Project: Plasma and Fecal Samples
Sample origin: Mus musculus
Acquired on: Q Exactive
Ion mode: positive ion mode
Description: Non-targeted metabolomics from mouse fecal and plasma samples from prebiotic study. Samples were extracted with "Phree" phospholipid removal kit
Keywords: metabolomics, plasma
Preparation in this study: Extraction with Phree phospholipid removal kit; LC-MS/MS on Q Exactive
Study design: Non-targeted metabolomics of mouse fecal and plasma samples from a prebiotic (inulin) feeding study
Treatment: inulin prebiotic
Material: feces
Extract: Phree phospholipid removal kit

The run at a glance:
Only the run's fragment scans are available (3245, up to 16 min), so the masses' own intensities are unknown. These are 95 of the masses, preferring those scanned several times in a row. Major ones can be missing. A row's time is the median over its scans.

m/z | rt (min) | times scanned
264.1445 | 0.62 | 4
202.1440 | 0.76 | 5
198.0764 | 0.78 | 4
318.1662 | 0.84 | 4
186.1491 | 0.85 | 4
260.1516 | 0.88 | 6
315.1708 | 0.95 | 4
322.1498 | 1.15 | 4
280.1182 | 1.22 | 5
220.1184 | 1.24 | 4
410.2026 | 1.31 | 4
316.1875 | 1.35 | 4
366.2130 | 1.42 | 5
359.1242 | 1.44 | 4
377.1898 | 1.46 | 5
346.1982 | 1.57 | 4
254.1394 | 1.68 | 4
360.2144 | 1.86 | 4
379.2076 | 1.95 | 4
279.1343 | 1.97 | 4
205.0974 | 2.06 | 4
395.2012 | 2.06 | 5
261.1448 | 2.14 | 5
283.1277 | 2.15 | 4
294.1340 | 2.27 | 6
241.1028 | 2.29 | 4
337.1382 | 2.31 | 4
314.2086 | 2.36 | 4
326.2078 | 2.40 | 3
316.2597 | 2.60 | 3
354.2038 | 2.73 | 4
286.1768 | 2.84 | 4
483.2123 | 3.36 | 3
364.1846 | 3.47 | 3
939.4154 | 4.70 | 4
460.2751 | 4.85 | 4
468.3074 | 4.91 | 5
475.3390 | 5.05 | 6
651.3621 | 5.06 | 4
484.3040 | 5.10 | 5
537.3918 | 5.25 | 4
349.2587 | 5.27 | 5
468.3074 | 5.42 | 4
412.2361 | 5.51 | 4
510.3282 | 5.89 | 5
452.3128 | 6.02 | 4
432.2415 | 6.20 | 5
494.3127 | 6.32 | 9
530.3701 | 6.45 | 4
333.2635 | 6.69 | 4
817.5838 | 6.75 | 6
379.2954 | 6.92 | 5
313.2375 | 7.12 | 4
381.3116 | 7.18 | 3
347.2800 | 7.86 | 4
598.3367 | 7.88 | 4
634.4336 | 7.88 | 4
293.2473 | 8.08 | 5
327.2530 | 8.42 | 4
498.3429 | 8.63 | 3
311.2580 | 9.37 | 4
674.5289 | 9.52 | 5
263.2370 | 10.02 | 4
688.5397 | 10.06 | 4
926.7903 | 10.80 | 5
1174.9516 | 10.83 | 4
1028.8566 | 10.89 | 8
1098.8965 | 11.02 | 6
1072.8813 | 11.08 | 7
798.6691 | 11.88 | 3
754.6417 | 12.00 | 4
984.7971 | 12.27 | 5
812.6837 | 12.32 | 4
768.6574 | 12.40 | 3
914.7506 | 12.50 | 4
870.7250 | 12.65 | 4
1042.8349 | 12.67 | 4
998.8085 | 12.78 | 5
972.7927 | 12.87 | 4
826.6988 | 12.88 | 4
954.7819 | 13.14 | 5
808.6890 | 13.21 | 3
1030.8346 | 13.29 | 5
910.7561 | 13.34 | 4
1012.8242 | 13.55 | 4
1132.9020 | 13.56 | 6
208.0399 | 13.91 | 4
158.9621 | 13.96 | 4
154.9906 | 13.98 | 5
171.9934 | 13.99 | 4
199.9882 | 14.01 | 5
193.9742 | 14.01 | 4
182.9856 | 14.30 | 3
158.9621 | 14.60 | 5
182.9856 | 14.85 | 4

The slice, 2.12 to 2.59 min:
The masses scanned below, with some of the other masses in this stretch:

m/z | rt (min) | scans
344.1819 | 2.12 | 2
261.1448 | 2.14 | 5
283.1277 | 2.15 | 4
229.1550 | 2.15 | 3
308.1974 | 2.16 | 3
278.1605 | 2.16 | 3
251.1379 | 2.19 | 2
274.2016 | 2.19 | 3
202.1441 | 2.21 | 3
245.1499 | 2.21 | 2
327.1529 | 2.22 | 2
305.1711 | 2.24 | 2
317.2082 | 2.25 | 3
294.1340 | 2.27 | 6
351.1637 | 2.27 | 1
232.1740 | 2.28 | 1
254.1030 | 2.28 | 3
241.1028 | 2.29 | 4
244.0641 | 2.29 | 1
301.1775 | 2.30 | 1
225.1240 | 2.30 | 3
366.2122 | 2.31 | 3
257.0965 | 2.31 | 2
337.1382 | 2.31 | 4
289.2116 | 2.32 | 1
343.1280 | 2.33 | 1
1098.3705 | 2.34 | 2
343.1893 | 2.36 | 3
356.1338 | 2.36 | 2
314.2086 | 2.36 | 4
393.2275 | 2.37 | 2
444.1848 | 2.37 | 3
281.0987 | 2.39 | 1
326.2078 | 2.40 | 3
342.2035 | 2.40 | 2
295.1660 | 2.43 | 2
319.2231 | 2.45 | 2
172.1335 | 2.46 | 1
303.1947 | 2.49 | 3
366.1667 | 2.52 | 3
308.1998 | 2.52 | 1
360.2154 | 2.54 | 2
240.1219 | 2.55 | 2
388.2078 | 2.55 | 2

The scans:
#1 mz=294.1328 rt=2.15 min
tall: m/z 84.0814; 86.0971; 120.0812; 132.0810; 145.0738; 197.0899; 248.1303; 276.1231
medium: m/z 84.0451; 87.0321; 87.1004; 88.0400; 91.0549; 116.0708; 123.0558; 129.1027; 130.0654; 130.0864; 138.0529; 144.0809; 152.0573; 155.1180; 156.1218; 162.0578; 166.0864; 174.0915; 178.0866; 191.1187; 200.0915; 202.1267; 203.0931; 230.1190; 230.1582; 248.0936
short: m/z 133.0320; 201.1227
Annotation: Tentative composition C15H20NO5+. A better scan would help confirm this.

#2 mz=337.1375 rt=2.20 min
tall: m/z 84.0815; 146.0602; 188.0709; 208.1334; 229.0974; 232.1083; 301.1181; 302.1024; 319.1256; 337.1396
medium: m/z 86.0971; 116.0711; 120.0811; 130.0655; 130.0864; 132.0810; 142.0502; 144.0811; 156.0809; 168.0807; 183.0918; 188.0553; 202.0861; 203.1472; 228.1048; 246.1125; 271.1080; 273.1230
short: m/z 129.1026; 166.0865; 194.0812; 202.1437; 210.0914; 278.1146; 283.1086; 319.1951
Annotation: Assigned product ions: 229.0974 C13H13N2O2+, 188.0709 C11H10NO2+, 84.0815 C5H10N+. Likely formula C16H20N2O6 ([M+H]+, ion C16H21N2O6+).
Candidates for C16H20N2O6 [M+H]+, with the chance of each:
  8% NC(Cc1cn(C2OCC(O)C(O)C2O)c2ccccc12)C(=O)O
  8% NC(Cc1c(C2OCC(O)C(O)C2O)[nH]c2ccccc12)C(=O)O
  5% NC(Cc1cn(C2OC(CO)C(O)C2O)c2ccccc12)C(=O)O (in silico)
  5% O=C(O)C1Cc2c([nH]c3ccccc23)C(C(O)C(O)C(O)CO)N1
  74% something else

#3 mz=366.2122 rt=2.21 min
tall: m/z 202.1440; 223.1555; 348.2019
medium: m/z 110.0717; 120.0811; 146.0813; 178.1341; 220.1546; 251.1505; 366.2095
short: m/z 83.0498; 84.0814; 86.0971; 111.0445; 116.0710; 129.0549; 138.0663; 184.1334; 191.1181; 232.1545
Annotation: The ion is best explained as C16H32NO8+.

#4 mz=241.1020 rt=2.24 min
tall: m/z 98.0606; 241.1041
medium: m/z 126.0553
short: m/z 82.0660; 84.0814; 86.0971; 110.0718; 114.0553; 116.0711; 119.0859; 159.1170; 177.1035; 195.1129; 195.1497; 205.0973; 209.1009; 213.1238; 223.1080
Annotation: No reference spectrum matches. No confident formula. Fragments with one fitting formula: 126.0553 C6H8NO2+, 116.0711 C5H10NO2+, 98.0606 C5H8NO+, 86.0971 C5H12N+, 84.0814 C5H10N+.

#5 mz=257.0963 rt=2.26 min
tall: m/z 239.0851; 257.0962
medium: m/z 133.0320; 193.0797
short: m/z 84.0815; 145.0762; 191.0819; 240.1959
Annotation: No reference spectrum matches. Tentative formulas, best first: C11H17N2O3S+, score 0.67. The first would be C11H16N2O3S as [M+H]+. Mass differences fit H2O to 239.0851, CH2O2 + H2O to 193.0797.

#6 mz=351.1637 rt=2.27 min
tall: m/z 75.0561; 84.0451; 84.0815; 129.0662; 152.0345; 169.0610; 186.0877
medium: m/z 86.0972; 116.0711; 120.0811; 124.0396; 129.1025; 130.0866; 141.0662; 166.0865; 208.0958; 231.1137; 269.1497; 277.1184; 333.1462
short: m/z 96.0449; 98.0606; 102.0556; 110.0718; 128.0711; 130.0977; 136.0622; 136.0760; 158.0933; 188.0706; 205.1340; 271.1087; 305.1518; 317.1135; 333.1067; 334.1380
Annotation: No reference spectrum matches. No confident formula. Fragments with one fitting formula: 169.0610 C7H9N2O3+, 129.0662 C5H9N2O2+, 84.0815 C5H10N+, 84.0451 C4H6NO+, 75.0561 C2H7N2O+.

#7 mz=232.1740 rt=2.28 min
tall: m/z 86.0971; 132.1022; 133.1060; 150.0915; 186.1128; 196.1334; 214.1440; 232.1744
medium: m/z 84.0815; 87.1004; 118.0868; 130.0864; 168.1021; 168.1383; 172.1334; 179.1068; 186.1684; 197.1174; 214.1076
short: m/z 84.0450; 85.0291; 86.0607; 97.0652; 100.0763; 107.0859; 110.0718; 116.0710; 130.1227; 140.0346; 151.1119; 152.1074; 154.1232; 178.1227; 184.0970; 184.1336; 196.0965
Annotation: Likely formula C11H22N2O3 ([M+H]+, ion C11H23N2O3+). What was isolated is the M+1 isotope of that ion.

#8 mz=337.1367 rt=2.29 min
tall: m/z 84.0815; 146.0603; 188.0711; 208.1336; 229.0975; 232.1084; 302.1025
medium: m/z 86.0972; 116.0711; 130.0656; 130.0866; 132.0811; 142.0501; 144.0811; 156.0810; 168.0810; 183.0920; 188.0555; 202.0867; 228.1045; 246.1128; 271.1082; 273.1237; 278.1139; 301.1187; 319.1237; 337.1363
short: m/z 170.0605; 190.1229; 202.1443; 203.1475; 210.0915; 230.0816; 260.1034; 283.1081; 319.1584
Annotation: Reads as metal adduct ion.

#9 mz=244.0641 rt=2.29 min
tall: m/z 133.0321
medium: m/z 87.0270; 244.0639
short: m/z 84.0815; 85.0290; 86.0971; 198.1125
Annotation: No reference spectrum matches. Tentative formulas, best first: C10H14NO4S+, score 0.87. The first would be C10H13NO4S as [M+H]+.

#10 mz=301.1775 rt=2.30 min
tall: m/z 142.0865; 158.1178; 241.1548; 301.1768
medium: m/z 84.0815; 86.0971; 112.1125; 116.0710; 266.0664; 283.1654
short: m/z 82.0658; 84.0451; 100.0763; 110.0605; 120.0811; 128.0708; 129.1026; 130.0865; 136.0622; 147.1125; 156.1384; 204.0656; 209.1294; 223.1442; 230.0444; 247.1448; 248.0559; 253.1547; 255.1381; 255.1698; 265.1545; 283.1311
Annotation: Tentative composition C14H25N2O5+.

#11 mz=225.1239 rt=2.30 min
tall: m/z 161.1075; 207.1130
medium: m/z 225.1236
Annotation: Likely formula C11H16N2O3 ([M+H]+, ion C11H17N2O3+). A better scan would help confirm this.

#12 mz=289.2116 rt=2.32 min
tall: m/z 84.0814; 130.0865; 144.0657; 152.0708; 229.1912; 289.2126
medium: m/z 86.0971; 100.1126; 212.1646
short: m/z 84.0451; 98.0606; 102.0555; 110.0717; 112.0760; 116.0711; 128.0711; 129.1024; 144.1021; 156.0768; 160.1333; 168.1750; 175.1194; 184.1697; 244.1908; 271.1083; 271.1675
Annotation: Fragments: 130.0865 C6H12NO2+, 84.0814 C5H10N+. Likely formula C14H28N2O4 ([M+H]+, ion C14H29N2O4+). Likely class: Carboxylic acids and derivatives.

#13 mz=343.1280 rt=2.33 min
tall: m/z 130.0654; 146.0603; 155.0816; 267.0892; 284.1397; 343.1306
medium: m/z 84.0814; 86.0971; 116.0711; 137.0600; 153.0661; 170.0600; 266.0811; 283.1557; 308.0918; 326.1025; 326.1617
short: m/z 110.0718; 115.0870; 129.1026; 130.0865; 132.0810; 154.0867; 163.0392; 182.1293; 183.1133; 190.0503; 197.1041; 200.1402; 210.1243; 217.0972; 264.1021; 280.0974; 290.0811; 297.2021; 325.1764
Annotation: Likely calcium adduct ion: CaC12H26NO6Na+.

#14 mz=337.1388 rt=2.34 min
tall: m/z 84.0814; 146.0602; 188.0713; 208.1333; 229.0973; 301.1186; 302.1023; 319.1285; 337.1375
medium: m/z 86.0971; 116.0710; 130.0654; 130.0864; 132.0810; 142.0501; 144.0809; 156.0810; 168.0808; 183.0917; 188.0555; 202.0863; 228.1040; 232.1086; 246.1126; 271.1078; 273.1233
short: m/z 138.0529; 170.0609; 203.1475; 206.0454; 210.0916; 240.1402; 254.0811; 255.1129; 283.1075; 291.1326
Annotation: Assigned product ions: 302.1023 C16H16NO5+, 229.0973 C13H13N2O2+, 188.0713 C11H10NO2+, 146.0602 C9H8NO+. Likely formula C16H20N2O6 ([M+H]+, ion C16H21N2O6+).
Candidates for C16H20N2O6 [M+H]+, with the chance of each:
  8% NC(Cc1cn(C2OCC(O)C(O)C2O)c2ccccc12)C(=O)O
  8% NC(Cc1c(C2OCC(O)C(O)C2O)[nH]c2ccccc12)C(=O)O
  5% NC(Cc1cn(C2OC(CO)C(O)C2O)c2ccccc12)C(=O)O (in silico)
  5% O=C(O)C1Cc2c([nH]c3ccccc23)C(C(O)C(O)C(O)CO)N1
  74% something else

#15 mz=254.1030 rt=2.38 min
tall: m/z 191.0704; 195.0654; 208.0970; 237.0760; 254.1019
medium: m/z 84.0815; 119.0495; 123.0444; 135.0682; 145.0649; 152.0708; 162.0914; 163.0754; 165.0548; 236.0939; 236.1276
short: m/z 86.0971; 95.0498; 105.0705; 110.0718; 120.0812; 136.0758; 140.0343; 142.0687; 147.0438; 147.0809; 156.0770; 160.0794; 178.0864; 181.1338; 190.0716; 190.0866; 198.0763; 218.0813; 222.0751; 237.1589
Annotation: Fragments: 237.0760 C12H13O5+, 208.0970 C11H14NO3+, 191.0704 C11H11O3+. Composition C12H16NO5+; not identified further.

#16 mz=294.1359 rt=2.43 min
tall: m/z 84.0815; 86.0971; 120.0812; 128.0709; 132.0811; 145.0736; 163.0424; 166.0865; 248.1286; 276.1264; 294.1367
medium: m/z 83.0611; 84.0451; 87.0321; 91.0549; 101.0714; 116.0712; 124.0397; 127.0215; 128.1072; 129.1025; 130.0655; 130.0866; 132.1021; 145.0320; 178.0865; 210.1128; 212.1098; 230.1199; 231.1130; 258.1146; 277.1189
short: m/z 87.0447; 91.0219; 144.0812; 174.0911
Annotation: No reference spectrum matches. No confident formula. Mass differences fit H2O to 276.1264, 2 H2O to 258.1146, CH2O2 + H2O to 230.1199. Fragments with one fitting formula: 132.0811 C9H10N+, 128.0709 C6H10NO2+, 120.0812 C8H10N+, 86.0971 C5H12N+, 84.0815 C5H10N+.

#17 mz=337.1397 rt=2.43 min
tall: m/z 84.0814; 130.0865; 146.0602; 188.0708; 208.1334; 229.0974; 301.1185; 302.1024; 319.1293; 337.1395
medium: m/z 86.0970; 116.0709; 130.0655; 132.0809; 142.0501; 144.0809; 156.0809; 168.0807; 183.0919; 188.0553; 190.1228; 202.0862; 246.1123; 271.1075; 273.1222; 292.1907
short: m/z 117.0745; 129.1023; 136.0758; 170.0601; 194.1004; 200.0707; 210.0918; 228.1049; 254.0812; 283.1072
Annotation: Peaks explained: 229.0974 C13H13N2O2+, 84.0814 C5H10N+. Likely formula C16H20N2O6 ([M+H]+, ion C16H21N2O6+).
Candidates for C16H20N2O6 [M+H]+, with the chance of each:
  8% NC(Cc1cn(C2OCC(O)C(O)C2O)c2ccccc12)C(=O)O
  8% NC(Cc1c(C2OCC(O)C(O)C2O)[nH]c2ccccc12)C(=O)O
  5% NC(Cc1cn(C2OC(CO)C(O)C2O)c2ccccc12)C(=O)O (in silico)
  5% O=C(O)C1Cc2c([nH]c3ccccc23)C(C(O)C(O)C(O)CO)N1
  74% something else

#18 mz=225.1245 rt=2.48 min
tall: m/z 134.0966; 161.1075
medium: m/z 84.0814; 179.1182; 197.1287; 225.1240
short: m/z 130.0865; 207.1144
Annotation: Fragment formulas: 197.1287 C10H17N2O2+, 161.1075 C10H13N2+, 134.0966 C9H12N+, 84.0814 C5H10N+. [M+H]+ of C11H16N2O3; best candidate, uncertain: 2-amino-6-(2-formylpyrrol-1-yl)hexanoic acid, NC(CCCCn1cccc1C=O)C(=O)O. Likely class: Carboxylic acids and derivatives.
Candidates for C11H16N2O3 [M+H]+, with the chance of each:
  53% 2-amino-6-(2-formylpyrrol-1-yl)hexanoic acid, NC(CCCCn1cccc1C=O)C(=O)O
  47% something else

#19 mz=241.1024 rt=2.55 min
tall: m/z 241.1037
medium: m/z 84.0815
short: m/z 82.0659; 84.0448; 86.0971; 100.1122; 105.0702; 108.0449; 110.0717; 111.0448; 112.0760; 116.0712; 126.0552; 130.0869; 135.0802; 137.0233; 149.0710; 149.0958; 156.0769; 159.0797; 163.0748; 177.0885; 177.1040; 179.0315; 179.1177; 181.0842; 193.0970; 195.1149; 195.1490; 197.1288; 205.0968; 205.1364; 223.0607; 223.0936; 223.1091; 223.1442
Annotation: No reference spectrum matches. No confident formula. Fragments with one fitting formula: 126.0552 C6H8NO2+, 116.0712 C5H10NO2+, 86.0971 C5H12N+, 84.0815 C5H10N+, 82.0659 C5H8N+.

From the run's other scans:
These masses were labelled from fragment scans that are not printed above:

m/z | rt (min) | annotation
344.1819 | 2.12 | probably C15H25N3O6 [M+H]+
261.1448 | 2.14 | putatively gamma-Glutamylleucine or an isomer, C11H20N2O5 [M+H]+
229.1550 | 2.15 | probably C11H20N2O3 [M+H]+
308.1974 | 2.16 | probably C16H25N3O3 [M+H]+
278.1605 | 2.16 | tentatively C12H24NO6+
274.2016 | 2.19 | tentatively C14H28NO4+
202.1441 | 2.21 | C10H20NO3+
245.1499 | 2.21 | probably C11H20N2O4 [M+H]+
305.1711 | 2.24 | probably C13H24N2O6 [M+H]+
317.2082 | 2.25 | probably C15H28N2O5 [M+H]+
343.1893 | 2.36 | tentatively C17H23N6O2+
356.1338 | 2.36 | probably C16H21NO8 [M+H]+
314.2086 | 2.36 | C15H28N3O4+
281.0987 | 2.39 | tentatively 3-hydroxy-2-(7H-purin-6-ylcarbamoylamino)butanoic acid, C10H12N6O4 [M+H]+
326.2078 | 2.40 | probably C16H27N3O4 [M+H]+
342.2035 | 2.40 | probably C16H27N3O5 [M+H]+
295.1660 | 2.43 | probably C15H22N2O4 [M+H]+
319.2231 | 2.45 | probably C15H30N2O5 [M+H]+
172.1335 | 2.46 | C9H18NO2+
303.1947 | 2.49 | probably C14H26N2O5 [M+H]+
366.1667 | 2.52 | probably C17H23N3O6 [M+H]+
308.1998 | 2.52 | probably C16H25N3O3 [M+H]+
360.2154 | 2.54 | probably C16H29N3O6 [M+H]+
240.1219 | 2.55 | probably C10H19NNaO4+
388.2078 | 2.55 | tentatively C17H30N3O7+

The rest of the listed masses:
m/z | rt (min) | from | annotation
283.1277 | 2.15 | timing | probably [M+Na]+ of the molecule that gives 261.1448 (putatively gamma-Glutamylleucine or an isomer)
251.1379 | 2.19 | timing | probably [M+Na]+ of the molecule that gives 229.1550 (C11H20N2O3)
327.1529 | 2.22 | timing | probably [M+Na]+ of the molecule that gives 305.1711 (C13H24N2O6)
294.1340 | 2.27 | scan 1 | tentatively C15H20NO5+
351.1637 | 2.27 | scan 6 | no label
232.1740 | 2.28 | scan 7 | perhaps an isotope peak of C11H23N2O3+
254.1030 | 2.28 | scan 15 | C12H16NO5+
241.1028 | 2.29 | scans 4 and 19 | no label
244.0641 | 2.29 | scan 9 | no label
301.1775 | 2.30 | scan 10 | tentatively C14H25N2O5+
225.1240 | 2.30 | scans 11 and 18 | tentatively 2-amino-6-(2-formylpyrrol-1-yl)hexanoic acid, C11H16N2O3 [M+H]+
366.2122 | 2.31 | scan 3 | C16H32NO8+
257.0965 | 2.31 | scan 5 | no label
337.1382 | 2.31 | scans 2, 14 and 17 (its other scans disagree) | probably C16H20N2O6 [M+H]+
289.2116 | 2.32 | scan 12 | probably C14H28N2O4 [M+H]+
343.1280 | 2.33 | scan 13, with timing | probably [M+K]+ of the molecule that gives 305.1711 (C13H24N2O6)
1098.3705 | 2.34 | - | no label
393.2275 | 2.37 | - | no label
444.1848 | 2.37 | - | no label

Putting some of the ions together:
- At 2.14 min, 2 masses probably come from one molecule, putatively gamma-Glutamylleucine or an isomer (C11H20N2O5): 261.1448 [M+H]+ and 283.1277 [M+Na]+.
- At 2.15 min, 2 masses probably come from one molecule, C11H20N2O3: 229.1550 [M+H]+ and 251.1379 [M+Na]+.
- At 2.24 min, 3 masses probably come from one molecule, C13H24N2O6: 305.1711 [M+H]+, 327.1529 [M+Na]+ and 343.1280 [M+K]+.